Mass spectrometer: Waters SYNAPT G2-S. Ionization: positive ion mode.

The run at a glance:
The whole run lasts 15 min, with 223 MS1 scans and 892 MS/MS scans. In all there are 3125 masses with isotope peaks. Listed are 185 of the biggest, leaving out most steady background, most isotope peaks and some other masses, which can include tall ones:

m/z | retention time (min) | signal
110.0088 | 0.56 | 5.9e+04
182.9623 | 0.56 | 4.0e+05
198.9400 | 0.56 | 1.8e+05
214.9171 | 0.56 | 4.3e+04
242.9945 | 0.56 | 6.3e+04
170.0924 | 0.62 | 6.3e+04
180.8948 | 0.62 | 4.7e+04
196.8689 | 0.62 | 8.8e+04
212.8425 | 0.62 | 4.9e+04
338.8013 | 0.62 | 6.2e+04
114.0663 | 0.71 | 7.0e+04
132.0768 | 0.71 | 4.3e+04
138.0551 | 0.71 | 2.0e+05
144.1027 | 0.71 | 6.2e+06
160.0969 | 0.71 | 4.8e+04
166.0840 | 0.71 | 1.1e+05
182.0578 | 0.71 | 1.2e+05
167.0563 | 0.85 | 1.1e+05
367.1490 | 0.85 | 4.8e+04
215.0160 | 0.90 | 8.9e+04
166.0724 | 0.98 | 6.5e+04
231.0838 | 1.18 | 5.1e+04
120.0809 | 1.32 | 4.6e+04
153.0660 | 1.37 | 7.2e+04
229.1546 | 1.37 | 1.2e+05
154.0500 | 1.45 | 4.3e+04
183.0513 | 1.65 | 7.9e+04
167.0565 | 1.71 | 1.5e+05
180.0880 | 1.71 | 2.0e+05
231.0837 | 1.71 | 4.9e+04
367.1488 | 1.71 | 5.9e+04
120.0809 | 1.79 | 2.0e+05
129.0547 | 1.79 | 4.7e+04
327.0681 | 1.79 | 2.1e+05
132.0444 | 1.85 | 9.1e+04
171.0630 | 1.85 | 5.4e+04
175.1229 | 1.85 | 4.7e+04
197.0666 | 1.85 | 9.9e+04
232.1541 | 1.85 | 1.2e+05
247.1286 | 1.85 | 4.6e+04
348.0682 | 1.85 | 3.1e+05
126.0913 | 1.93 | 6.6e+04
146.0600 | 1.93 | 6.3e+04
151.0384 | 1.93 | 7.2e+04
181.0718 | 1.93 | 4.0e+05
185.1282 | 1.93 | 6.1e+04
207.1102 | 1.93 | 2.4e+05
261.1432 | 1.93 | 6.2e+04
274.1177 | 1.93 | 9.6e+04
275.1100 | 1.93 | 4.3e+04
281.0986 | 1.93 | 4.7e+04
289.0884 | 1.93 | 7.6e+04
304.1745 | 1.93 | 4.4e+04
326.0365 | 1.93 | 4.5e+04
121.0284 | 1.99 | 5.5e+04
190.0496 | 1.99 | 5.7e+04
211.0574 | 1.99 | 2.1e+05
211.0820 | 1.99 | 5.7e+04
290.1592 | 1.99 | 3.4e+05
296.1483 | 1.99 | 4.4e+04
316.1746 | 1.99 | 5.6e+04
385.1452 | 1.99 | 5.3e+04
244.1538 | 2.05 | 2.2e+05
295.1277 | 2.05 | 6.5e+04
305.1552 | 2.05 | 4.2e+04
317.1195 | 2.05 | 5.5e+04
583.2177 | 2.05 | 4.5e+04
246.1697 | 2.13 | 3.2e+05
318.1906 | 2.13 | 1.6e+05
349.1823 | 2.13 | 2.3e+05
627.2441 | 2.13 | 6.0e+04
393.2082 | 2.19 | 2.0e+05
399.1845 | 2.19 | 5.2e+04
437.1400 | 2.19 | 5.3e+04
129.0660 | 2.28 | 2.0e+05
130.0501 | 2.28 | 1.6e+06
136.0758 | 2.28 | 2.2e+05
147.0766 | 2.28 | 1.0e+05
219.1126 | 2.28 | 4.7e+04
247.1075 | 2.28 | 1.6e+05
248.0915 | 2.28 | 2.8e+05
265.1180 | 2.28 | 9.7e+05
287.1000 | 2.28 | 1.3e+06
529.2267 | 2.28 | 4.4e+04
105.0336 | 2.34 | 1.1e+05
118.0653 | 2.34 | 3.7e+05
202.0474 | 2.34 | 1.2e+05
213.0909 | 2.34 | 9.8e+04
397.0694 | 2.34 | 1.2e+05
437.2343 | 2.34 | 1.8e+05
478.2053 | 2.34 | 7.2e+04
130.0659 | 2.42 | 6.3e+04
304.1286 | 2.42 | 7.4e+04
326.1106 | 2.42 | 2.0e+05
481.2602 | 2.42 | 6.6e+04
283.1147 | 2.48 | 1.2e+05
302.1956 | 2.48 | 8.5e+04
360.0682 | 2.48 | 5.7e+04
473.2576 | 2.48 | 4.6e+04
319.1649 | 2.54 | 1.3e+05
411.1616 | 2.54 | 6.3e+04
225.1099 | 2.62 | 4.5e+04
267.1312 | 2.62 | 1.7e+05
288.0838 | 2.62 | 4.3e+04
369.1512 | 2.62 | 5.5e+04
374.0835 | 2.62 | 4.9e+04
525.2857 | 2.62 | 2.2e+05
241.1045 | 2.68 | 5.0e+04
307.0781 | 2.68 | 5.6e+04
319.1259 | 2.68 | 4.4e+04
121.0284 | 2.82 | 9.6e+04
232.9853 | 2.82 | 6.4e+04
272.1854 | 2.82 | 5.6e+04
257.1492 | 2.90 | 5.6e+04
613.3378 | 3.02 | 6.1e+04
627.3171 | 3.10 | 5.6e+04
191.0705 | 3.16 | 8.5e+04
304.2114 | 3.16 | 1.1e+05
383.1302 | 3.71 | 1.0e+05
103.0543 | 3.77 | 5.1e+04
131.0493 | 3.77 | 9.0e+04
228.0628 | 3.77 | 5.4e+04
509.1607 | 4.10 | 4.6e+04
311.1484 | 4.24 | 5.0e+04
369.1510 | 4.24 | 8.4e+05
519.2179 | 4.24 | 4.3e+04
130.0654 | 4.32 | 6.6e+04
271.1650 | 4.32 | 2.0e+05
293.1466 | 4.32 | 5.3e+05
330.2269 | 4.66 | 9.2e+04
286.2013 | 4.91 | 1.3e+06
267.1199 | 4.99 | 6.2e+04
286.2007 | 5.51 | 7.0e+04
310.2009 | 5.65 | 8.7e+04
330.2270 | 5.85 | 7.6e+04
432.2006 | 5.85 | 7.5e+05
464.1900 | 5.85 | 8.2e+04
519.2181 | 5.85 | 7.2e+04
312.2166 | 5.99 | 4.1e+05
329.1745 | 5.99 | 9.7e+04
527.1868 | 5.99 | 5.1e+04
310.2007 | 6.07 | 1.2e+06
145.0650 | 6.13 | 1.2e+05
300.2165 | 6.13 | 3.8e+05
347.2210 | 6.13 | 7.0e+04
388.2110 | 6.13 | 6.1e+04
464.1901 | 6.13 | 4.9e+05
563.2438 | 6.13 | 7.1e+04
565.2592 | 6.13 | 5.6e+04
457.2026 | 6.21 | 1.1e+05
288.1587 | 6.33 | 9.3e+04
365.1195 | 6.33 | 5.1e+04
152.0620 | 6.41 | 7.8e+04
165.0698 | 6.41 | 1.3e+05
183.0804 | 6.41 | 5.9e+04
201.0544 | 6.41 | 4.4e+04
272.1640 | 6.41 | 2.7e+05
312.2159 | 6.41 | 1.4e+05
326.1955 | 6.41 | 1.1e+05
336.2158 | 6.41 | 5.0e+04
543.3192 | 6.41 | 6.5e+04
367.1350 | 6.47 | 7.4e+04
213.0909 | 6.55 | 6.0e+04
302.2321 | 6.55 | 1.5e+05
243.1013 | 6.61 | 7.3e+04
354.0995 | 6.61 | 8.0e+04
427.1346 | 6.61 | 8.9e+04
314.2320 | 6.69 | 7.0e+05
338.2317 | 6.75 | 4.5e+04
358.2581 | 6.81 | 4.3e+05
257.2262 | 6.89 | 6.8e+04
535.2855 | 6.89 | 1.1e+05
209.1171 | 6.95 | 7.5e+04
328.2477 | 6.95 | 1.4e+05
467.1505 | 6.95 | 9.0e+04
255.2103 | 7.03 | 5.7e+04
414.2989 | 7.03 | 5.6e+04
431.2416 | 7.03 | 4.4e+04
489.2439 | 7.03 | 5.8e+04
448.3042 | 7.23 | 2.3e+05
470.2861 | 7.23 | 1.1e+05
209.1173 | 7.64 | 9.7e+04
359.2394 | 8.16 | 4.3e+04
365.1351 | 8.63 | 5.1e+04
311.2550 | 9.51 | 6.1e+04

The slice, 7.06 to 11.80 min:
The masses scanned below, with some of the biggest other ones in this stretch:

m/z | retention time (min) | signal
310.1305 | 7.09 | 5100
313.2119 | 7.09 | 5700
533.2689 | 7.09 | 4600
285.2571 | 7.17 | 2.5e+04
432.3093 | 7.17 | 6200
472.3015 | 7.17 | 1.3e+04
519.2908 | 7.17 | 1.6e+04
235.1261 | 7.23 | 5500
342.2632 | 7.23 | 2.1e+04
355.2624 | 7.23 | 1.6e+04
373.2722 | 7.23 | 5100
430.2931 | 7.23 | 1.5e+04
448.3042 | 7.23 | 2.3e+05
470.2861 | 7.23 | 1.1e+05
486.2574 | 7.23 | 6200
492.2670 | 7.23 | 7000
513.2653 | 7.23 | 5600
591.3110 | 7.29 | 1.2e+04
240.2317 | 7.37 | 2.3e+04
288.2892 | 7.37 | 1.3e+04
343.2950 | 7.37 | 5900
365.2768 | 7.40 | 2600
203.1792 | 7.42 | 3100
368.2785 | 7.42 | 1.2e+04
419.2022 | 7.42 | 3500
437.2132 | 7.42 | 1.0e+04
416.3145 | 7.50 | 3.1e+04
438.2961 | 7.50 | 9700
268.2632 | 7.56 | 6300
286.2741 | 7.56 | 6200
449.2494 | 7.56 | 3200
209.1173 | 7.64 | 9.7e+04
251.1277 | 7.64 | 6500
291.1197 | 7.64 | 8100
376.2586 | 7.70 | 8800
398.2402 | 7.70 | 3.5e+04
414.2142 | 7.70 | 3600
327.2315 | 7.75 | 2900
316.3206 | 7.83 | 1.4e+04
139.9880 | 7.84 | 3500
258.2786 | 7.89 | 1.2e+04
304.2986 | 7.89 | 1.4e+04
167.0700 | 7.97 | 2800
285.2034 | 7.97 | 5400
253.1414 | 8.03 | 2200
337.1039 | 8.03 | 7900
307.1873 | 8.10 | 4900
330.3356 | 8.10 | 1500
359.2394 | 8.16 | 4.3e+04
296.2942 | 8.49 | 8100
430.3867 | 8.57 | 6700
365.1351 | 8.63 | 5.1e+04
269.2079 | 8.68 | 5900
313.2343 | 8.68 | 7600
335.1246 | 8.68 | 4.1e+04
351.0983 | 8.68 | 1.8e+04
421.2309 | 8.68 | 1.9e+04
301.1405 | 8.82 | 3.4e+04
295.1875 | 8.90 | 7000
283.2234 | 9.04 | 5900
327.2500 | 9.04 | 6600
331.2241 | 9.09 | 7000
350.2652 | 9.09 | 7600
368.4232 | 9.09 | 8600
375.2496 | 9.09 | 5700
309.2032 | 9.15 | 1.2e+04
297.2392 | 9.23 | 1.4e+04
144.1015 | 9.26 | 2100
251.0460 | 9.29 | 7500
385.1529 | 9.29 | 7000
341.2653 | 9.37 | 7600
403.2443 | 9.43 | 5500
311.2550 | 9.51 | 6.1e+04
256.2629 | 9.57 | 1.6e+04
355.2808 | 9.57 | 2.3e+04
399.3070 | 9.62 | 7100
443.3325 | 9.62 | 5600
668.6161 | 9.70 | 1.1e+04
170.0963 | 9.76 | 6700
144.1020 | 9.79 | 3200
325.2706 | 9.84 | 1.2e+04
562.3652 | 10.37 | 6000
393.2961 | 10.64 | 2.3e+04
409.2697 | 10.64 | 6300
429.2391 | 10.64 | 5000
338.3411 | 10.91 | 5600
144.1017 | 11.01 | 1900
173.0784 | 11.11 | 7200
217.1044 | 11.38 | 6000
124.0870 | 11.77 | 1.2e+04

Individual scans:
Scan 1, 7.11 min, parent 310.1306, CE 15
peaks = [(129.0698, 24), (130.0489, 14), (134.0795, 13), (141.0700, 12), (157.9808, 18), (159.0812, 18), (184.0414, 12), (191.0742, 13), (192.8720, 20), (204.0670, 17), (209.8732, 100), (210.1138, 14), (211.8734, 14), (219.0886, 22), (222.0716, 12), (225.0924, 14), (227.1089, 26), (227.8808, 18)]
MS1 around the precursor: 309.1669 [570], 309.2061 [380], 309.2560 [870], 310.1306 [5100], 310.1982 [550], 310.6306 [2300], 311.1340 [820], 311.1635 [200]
By mass alone: 141.0700 C11H9+, 129.0698 C10H9+. The spectrum may be mixed.

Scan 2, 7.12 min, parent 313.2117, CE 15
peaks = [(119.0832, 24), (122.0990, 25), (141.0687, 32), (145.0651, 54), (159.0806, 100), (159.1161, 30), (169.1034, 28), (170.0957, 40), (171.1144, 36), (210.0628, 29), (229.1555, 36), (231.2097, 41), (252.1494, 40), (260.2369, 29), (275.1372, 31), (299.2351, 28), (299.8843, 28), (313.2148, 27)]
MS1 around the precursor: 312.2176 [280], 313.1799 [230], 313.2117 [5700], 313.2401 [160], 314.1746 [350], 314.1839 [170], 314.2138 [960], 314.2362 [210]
Best ion formula, uncertain: C19H30NaO2+. May be an in-source fragment.
Peak formulas, by exact mass: 313.2148 = C19H30NaO2+ (precursor); 229.1555 = C14H22NaO+ (loss of C5H8O); 159.1161 = C12H15+; 159.0806 = C11H11O+; 145.0651 = C10H9O+

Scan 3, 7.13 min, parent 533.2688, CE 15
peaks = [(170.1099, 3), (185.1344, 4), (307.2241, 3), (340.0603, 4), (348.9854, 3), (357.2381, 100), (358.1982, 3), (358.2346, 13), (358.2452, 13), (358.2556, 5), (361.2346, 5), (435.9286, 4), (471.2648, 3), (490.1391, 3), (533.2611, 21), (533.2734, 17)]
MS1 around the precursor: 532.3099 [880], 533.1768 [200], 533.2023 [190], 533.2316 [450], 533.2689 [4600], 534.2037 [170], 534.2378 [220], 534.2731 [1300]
Ion C27H42NaO9+, likely [M+Na]+ of C27H42O9; structure open. Likely class: Steroids and steroid derivatives. This scan alone may not settle the call.
Peak formulas, by exact mass: 533.2734 = C27H42NaO9+ (precursor); 357.2381 = C21H34NaO3+
Possible structures for C27H42O9 [M+Na]+ (probability): 17alpha-hydroxypregnanolone glucuronide, CC(=O)C1(O)CCC2C3CCC4CC(OC5OC(C(=O)O)C(O)C(O)C5O)CCC4(C)C3CCC21C 0.06; CC12CCC(O)CC1CCC1C2CCC2(C)C(C(=O)COC3OC(C(=O)O)C(O)C(O)C3O)CCC12 0.05; something else 0.89

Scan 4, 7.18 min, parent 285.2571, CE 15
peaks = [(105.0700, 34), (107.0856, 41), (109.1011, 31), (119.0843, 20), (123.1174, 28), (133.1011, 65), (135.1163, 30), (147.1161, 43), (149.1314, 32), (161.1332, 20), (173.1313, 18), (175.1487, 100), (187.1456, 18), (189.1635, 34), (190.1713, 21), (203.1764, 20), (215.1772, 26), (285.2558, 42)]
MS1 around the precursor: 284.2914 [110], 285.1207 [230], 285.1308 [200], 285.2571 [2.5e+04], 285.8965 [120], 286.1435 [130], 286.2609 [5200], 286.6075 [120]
Best ion formula, uncertain: C21H33+.
Peak formulas, by exact mass: 285.2558 = C21H33+ (precursor); 189.1635 = C14H21+ (loss of C7H12); 175.1487 = C13H19+; 173.1313 = C13H17+; 161.1332 = C12H17+; 149.1314 = C11H17+; 147.1161 = C11H15+; 135.1163 = C10H15+; 133.1011 = C10H13+; 123.1174 = C9H15+; 119.0843 = C9H11+; 109.1011 = C8H13+; 107.0856 = C8H11+; 105.0700 = C8H9+

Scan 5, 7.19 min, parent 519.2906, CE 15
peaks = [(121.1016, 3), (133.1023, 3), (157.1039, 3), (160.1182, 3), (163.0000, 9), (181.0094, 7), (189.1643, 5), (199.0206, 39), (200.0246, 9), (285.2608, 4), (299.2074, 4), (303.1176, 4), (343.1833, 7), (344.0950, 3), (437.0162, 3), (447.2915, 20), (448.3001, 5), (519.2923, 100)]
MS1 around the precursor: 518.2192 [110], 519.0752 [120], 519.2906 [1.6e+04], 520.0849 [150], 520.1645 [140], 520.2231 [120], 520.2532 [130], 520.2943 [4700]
Best ion formula, uncertain: C27H44NaO8+. This scan alone may not settle the call.
Peak formulas, by exact mass: 519.2923 = C27H44NaO8+ (precursor); 199.0206 = C6H8NaO6+; 189.1643 = C14H21+; 181.0094 = C6H6NaO5+; 163.0000 = C6H4NaO4+; 133.1023 = C10H13+; 121.1016 = C9H13+
Possible structures for C27H44O8 [M+Na]+ (probability): Pregnanediol glucuronide, CC(O)C1CCC2C3CCC4CC(OC5OC(C(=O)O)C(O)C(O)C5O)CCC4(C)C3CCC12C 0.07; CCC1CCC2C3CCC4CC(O)(OC5OC(C(=O)O)C(O)C(O)C5O)CCC4(C)C3CCC12C 0.03; CC1CC2CC(OC3OC(C(=O)O)C(O)C(O)C3O)CCC2(C)C2CCC3(C)C(CCC3(C)O)C12 0.03; something else 0.87

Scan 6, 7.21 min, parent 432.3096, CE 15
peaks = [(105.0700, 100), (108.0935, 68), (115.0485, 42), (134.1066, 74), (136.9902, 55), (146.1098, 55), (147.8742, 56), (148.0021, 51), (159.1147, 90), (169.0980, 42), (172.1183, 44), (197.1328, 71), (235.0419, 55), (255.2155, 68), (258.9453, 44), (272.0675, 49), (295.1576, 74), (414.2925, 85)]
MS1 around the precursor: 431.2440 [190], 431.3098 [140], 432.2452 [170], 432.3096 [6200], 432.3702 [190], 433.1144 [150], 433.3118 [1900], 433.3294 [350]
Best ion formula, uncertain: C26H42NO4+. Much of the strong signal is not assigned to this ion.

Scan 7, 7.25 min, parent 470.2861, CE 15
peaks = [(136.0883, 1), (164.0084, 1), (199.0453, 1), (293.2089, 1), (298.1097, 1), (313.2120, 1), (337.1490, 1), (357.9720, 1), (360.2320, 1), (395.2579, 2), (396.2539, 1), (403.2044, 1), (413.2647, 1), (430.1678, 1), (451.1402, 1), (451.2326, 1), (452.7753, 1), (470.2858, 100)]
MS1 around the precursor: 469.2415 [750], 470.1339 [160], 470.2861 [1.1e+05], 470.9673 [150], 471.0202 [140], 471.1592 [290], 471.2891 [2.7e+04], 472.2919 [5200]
Ion C26H41NNaO5+, likely [M+Na]+ of C26H41NO5; structure open. Likely class: Steroids and steroid derivatives. This scan alone may not settle the call.
Peak formulas, by exact mass: 470.2858 = C26H41NNaO5+ (precursor); 413.2647 = C24H38NaO4+ (loss of C2H3NO); 313.2120 = C19H30NaO2+
Possible structures for C26H41NO5 [M+Na]+ (probability): CC(CCC(=O)NCC(=O)O)C1CCC2C3CCC4CC(=O)CCC4(C)C3CC(O)C12C (in silico) 0.10; 7-oxo-glycolithocholate, CC(CCC(=O)NCC(=O)O)C1CCC2C3C(=O)CC4CC(O)CCC4(C)C3CCC12C 0.03; something else 0.87

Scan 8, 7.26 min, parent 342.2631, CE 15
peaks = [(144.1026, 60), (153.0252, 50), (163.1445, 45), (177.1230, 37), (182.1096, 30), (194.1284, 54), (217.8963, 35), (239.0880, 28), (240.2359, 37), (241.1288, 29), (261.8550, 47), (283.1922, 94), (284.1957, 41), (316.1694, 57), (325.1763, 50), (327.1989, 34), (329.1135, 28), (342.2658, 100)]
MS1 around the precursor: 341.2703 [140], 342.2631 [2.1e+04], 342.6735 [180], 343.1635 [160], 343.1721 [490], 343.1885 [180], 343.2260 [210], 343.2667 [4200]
Best ion formula, uncertain: C19H36NO4+. This scan alone may not settle the call. Much of the strong signal is not assigned to this ion.

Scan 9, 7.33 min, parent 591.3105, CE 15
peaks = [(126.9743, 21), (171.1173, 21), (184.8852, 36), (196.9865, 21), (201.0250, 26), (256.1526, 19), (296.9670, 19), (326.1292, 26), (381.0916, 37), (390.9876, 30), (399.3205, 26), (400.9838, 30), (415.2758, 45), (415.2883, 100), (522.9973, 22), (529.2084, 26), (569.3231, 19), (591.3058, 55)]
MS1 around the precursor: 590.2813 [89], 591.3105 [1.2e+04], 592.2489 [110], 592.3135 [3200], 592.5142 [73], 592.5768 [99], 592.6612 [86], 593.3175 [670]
Ion formula C30H48NaO10+; adduct and structure open. This scan alone may not settle the call.

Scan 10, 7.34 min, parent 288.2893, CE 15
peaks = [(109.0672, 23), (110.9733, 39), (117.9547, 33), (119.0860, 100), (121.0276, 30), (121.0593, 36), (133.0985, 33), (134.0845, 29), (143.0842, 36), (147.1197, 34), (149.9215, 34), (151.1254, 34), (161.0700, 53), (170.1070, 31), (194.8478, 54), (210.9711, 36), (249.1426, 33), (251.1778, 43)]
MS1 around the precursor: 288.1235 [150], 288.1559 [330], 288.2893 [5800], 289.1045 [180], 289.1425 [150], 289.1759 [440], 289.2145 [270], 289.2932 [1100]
Best ion formula, uncertain: C17H38NO2+. This scan alone may not settle the call. Much of the strong signal is not assigned to this ion.

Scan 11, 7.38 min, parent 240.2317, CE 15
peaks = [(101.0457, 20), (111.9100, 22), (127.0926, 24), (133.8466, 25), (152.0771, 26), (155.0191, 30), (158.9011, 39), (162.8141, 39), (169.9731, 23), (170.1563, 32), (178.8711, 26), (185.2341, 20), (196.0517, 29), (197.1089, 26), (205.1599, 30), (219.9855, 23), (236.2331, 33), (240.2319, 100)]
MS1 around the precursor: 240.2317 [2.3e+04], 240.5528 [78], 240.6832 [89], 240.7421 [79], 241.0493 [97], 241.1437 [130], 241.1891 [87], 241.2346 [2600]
Ion formula C15H30NO+; adduct and structure open. This scan alone may not settle the call. Much of the strong signal is not assigned to this ion.

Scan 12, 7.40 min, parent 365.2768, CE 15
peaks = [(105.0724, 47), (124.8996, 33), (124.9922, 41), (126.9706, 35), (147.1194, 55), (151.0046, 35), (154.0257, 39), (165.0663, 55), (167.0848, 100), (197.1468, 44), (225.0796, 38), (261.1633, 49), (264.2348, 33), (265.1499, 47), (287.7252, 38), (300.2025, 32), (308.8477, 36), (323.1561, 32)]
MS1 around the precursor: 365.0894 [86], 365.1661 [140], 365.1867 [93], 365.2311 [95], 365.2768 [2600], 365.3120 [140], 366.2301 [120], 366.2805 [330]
Best ion formula, uncertain: C19H38N2NaO3+. This ion alone may not settle the call. Much of the strong signal is not assigned to this ion.

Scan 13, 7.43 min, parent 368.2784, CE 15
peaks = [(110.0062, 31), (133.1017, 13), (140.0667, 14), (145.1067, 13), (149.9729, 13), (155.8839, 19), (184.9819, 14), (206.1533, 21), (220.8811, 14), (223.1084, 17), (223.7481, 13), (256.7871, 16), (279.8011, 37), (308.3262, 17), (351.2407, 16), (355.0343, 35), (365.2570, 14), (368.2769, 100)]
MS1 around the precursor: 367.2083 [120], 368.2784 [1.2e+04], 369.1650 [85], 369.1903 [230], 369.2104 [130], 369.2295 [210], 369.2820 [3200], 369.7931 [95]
Best ion formula, uncertain: C21H38NO4+. This scan alone may not settle the call. Much of the strong signal is not assigned to this ion.

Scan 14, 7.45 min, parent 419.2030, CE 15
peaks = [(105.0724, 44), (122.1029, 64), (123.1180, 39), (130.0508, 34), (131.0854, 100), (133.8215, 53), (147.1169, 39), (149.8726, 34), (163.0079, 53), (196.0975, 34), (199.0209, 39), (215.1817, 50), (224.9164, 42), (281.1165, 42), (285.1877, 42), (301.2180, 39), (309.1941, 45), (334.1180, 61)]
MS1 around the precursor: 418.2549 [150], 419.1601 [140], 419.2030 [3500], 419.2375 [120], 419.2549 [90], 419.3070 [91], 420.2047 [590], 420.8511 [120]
By mass alone: 147.1169 C11H15+, 131.0854 C10H11+, 123.1180 C9H15+.

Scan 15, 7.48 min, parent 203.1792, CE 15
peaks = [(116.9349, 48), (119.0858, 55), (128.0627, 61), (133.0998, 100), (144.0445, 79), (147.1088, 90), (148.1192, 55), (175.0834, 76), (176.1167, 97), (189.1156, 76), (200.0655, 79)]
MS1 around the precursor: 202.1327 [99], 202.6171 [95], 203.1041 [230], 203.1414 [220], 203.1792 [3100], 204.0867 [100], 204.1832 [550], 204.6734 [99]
Best ion formula, uncertain: C15H23+. Much of the strong signal is not assigned to this ion.

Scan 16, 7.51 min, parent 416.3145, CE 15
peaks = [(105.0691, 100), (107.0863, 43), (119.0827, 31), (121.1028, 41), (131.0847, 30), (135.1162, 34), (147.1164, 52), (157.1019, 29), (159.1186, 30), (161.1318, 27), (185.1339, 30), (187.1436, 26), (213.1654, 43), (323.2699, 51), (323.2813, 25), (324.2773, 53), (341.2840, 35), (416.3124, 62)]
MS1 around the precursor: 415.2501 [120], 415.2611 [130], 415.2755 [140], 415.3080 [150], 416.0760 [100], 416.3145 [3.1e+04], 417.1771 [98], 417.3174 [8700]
Best ion formula, uncertain: C26H42NO3+.
Peak formulas, by exact mass: 416.3124 = C26H42NO3+ (precursor); 341.2840 = C24H37O+ (loss of C2H5NO2); 213.1654 = C16H21+; 185.1339 = C14H17+; 161.1318 = C12H17+; 157.1019 = C12H13+; 147.1164 = C11H15+; 135.1162 = C10H15+; 131.0847 = C10H11+; 107.0863 = C8H11+; 105.0691 = C8H9+

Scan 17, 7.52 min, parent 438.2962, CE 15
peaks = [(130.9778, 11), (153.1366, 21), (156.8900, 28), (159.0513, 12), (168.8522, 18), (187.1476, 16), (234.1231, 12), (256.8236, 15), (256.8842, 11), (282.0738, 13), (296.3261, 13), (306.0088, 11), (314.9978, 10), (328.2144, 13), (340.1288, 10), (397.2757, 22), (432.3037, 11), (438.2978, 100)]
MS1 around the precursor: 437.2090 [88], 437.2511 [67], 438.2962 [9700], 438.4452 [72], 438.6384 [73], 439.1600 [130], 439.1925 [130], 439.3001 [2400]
Best ion formula, uncertain: C26H41NNaO3+. This ion alone may not settle the call. Much of the strong signal is not assigned to this ion.

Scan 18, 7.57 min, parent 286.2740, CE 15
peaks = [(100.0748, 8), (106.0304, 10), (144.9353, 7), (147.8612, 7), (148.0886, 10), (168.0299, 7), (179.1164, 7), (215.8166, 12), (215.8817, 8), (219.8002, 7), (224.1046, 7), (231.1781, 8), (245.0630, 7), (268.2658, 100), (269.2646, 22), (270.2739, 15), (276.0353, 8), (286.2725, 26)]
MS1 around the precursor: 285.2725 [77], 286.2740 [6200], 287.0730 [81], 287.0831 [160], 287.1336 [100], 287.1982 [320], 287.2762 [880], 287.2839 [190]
Best ion formula, uncertain: C17H36NO2+.
Peak formulas, by exact mass: 286.2725 = C17H36NO2+ (precursor); 268.2658 = C17H34NO+ (loss of H2O); 100.0748 = C5H10NO+

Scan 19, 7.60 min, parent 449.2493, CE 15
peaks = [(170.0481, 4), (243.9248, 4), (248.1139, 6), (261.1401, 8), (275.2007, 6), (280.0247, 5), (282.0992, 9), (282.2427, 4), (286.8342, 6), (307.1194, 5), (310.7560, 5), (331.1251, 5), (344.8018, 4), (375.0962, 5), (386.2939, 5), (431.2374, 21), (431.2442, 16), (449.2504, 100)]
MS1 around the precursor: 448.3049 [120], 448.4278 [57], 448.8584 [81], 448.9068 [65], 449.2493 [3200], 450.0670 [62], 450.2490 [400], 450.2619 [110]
Mass differences fit H2O to 431.2374.

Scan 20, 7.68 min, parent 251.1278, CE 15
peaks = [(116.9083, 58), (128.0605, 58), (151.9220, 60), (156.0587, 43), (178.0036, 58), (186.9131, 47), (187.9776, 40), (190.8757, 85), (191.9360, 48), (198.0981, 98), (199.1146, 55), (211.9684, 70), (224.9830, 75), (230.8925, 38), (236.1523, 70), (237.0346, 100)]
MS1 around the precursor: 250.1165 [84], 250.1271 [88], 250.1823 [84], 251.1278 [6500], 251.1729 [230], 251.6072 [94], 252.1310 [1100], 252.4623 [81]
Best ion formula, uncertain: C14H19O4+. This scan alone may not settle the call. Much of the strong signal is not assigned to this ion.

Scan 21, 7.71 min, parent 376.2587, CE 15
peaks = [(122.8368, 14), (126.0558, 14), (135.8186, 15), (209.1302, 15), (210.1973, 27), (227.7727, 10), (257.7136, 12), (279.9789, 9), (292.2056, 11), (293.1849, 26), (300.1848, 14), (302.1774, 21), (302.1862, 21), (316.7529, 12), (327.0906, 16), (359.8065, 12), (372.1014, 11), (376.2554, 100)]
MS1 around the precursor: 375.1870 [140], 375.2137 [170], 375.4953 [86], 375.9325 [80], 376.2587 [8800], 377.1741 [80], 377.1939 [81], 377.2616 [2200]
Candidate ion formulas, none certain: C21H34N3O3+, score 0.15.

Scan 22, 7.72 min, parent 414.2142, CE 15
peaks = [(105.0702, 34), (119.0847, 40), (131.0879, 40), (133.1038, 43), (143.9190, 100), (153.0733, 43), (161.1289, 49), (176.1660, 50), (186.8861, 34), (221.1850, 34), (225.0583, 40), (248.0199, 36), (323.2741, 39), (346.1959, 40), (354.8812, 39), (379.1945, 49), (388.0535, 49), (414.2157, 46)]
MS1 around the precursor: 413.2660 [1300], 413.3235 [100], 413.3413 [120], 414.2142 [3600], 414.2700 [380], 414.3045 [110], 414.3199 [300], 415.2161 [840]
Best ion formula, uncertain: C21H33KN3O3+. This ion alone may not settle the call. Much of the strong signal is not assigned to this ion.

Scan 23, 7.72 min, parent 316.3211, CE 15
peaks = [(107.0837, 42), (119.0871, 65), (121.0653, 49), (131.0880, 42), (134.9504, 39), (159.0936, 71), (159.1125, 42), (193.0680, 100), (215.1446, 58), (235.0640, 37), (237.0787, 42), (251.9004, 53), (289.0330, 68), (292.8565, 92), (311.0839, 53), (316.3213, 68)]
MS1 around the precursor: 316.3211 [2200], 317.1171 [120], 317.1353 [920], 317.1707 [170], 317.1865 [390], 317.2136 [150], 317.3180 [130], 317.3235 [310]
Best ion formula, uncertain: C19H42NO2+. This scan alone may not settle the call. Much of the strong signal is not assigned to this ion.

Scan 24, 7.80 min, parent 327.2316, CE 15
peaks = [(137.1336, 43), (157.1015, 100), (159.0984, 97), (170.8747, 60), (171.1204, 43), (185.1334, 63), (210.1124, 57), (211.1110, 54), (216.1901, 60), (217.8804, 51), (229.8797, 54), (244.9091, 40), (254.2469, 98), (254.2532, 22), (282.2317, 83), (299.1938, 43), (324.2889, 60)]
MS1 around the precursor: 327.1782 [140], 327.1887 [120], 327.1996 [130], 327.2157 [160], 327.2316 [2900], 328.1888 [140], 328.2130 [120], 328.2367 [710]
Best ion formula, uncertain: C22H31O2+. Much of the strong signal is not assigned to this ion.

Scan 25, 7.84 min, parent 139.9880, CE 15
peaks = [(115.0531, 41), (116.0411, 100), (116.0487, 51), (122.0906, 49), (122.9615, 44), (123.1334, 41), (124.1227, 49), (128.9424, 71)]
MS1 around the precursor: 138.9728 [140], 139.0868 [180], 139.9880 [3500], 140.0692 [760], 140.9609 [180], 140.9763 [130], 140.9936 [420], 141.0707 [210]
Likely inorganic or metal-containing ion. This scan alone may not settle the call.

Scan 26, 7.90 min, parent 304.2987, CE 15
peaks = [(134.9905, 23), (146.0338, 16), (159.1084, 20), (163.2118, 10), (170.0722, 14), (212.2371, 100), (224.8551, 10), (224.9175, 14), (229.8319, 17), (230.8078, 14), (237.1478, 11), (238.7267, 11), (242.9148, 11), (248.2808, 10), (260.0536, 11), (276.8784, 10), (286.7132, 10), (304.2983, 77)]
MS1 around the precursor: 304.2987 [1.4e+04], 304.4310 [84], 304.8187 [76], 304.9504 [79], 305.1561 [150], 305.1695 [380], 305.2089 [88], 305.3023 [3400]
[M]+ of C21H38N; a weak lead is Benzododecinium, CCCCCCCCCCCC[N+](C)(C)Cc1ccccc1 or something close to it.

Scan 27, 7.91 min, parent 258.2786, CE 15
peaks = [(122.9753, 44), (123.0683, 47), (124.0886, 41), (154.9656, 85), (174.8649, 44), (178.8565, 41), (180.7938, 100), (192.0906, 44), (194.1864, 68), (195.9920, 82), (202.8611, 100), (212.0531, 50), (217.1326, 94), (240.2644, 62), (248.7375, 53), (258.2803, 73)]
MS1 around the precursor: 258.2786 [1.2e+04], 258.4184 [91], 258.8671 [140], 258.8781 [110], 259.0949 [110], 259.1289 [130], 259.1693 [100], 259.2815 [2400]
Best ion formula, uncertain: C16H36NO+. This scan alone may not settle the call. Much of the strong signal is not assigned to this ion.

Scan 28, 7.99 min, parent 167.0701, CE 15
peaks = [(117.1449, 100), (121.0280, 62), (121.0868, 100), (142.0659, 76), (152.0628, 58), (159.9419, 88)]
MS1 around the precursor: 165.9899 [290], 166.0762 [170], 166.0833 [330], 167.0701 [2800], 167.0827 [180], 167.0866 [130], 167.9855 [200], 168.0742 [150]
Ion formula C9H11O3+; adduct and structure open. This scan alone may not settle the call. Much of the strong signal is not assigned to this ion.

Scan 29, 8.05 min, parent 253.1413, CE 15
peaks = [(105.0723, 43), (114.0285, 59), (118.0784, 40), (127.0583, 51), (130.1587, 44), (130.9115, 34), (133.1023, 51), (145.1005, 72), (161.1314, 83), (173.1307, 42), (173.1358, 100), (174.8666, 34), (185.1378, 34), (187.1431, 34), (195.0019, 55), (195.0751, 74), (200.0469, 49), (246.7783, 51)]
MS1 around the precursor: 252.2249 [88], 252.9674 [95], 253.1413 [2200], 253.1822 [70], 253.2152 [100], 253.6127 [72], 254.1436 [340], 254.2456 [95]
No annotation.

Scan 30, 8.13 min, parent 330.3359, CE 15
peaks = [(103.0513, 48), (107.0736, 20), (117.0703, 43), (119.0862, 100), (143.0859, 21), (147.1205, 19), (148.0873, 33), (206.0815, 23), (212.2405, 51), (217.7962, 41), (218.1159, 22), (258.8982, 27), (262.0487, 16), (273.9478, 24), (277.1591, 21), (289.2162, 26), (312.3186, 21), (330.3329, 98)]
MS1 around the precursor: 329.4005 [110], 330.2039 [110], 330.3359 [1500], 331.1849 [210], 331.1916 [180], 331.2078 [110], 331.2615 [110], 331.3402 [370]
By mass alone: 119.0862 C9H11+, 117.0703 C9H9+.

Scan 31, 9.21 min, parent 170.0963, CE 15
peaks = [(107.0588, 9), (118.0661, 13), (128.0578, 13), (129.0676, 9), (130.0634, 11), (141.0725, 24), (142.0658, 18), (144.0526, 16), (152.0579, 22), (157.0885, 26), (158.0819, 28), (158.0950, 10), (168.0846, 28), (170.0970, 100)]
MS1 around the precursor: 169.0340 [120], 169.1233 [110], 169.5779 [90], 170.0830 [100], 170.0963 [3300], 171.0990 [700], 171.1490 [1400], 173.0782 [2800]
Best ion formula, uncertain: C12H12N+.

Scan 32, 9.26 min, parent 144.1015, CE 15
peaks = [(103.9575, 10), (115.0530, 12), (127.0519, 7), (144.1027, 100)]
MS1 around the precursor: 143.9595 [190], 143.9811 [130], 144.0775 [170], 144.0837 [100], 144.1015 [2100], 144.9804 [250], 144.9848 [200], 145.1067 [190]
Best ion formula, uncertain: C7H14NO2+. The spectrum may be mixed.

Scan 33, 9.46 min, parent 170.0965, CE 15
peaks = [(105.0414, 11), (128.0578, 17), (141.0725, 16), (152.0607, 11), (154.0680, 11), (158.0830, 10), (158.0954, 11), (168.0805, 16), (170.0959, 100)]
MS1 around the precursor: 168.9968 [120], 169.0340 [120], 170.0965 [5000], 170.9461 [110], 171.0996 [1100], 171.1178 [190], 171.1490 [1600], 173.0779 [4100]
Best ion formula, uncertain: C12H12N+.

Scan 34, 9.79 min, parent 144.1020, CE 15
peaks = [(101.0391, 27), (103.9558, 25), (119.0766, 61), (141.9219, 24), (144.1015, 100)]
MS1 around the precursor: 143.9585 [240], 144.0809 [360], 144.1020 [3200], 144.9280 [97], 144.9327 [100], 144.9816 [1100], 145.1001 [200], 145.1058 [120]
Best ion formula, uncertain: C7H14NO2+.

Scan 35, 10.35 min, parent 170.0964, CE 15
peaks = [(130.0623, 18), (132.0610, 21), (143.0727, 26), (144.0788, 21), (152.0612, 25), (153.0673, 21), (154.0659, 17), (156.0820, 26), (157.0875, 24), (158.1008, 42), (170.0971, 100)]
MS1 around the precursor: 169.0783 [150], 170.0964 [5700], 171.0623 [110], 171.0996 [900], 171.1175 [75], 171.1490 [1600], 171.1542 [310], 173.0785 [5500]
Best ion formula, uncertain: C12H12N+.

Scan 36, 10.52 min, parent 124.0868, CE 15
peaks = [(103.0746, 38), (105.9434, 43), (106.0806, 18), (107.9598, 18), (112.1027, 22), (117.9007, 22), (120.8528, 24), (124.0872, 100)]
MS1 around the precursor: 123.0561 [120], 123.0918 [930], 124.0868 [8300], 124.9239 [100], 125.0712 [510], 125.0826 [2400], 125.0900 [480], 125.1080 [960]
Best ion formula, uncertain: C6H10N3+. This scan alone may not settle the call. Much of the strong signal is not assigned to this ion.

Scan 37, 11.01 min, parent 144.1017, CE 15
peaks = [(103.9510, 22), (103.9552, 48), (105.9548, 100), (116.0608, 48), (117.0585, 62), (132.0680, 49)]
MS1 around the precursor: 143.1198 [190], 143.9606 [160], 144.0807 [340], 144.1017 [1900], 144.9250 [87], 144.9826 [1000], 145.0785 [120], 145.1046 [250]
Best ion formula, uncertain: C7H14NO2+. Much of the strong signal is not assigned to this ion.

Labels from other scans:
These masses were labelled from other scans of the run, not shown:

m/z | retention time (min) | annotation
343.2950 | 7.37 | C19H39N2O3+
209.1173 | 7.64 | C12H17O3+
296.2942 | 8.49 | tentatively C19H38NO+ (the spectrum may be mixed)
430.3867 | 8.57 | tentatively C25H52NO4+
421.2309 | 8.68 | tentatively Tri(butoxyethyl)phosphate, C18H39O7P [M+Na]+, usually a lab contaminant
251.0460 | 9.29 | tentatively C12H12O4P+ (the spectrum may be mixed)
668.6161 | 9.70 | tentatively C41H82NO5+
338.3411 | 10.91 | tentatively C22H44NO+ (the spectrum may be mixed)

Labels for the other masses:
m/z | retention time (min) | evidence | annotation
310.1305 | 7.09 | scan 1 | unlabelled
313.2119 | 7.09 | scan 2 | tentatively C19H30NaO2+
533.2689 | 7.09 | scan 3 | probably C27H42O9 [M+Na]+
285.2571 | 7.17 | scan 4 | tentatively C21H33+
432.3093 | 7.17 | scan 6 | tentatively C26H42NO4+ (the spectrum may be mixed)
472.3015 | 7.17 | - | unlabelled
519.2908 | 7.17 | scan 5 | tentatively C27H44NaO8+
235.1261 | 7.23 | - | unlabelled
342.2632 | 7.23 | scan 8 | tentatively C19H36NO4+ (the spectrum may be mixed)
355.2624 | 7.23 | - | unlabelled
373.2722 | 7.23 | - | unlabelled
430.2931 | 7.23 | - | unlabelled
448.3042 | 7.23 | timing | probably [M+H]+ of the molecule that gives 470.2861 (C26H41NO5)
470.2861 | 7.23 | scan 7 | probably C26H41NO5 [M+Na]+
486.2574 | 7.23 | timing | probably [M+K]+ of the molecule that gives 470.2861 (C26H41NO5)
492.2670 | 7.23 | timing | probably [M+2Na-H]+ of the molecule that gives 470.2861 (C26H41NO5)
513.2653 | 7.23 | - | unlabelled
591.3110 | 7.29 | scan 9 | probably C30H48NaO10+
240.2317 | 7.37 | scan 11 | probably C15H30NO+ (the spectrum may be mixed)
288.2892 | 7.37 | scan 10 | tentatively C17H38NO2+ (the spectrum may be mixed)
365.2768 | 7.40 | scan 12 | tentatively C19H38N2NaO3+ (the spectrum may be mixed)
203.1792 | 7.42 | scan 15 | tentatively C15H23+ (the spectrum may be mixed)
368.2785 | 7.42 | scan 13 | tentatively C21H38NO4+ (the spectrum may be mixed)
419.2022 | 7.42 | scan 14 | unlabelled
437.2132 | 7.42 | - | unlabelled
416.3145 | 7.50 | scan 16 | tentatively C26H42NO3+
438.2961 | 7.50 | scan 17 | tentatively C26H41NNaO3+ (the spectrum may be mixed)
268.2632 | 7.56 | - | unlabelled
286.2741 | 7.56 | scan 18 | tentatively C17H36NO2+
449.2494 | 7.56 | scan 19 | unlabelled
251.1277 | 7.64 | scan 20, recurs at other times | tentatively C14H19O4+ (the spectrum may be mixed) (perhaps background, or a peak's tail)
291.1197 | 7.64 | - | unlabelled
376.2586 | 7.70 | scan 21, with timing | probably [M+H]+ of the molecule that gives 414.2142 (tentatively C21H33N3O3)
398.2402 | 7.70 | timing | probably [M+Na]+ of the molecule that gives 414.2142 (tentatively C21H33N3O3)
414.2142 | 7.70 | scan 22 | tentatively C21H33KN3O3+ (the spectrum may be mixed), which with 376.2586 and 398.2402 fits [M+K]+ of C21H33N3O3
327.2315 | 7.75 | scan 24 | tentatively C22H31O2+ (the spectrum may be mixed)
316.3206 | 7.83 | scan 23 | tentatively C19H42NO2+ (the spectrum may be mixed)
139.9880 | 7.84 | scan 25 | probably an inorganic or metal-containing ion
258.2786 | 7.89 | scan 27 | tentatively C16H36NO+ (the spectrum may be mixed)
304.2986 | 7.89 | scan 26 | tentatively Benzododecinium or an isomer, C21H38N [M]+, usually a lab contaminant
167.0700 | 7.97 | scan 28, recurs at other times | probably C9H11O3+ (the spectrum may be mixed) (perhaps background, or a peak's tail)
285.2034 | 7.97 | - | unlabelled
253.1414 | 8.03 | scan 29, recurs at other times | unlabelled (perhaps background, or a peak's tail)
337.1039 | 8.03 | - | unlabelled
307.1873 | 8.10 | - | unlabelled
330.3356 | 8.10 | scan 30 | unlabelled
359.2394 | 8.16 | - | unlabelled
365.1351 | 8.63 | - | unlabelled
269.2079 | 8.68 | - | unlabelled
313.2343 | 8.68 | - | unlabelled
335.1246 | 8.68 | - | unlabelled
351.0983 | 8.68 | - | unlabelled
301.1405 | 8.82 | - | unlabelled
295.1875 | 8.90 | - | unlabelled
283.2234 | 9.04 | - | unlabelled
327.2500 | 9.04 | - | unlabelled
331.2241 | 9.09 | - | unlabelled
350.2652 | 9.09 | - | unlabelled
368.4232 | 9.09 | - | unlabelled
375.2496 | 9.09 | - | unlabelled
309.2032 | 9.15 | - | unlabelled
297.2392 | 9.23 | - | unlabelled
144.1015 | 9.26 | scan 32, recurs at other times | tentatively C7H14NO2+ (the spectrum may be mixed) (perhaps background, or a peak's tail)
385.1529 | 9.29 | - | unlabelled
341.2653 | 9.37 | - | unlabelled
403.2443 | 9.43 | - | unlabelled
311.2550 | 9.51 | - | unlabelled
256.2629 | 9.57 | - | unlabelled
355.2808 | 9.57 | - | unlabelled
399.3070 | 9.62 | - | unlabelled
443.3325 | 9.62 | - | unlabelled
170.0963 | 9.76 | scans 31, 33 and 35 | tentatively C12H12N+
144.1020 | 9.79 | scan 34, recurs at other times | tentatively C7H14NO2+ (perhaps background, or a peak's tail)
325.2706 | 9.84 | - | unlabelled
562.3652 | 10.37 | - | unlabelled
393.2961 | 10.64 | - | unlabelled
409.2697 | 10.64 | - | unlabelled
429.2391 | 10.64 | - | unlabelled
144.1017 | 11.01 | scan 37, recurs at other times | tentatively C7H14NO2+ (the spectrum may be mixed) (perhaps background, or a peak's tail)
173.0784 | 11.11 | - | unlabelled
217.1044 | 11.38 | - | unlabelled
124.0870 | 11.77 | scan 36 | tentatively C6H10N3+ (the spectrum may be mixed)

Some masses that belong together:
- At 7.23 min, 4 masses probably come from one molecule, C26H41NO5: 470.2861 [M+Na]+, 448.3042 [M+H]+, 486.2574 [M+K]+ and 492.2670 [M+2Na-H]+.
- At 7.70 min, 3 masses probably come from one molecule, C21H33N3O3: 414.2142 [M+K]+, 376.2586 [M+H]+ and 398.2402 [M+Na]+.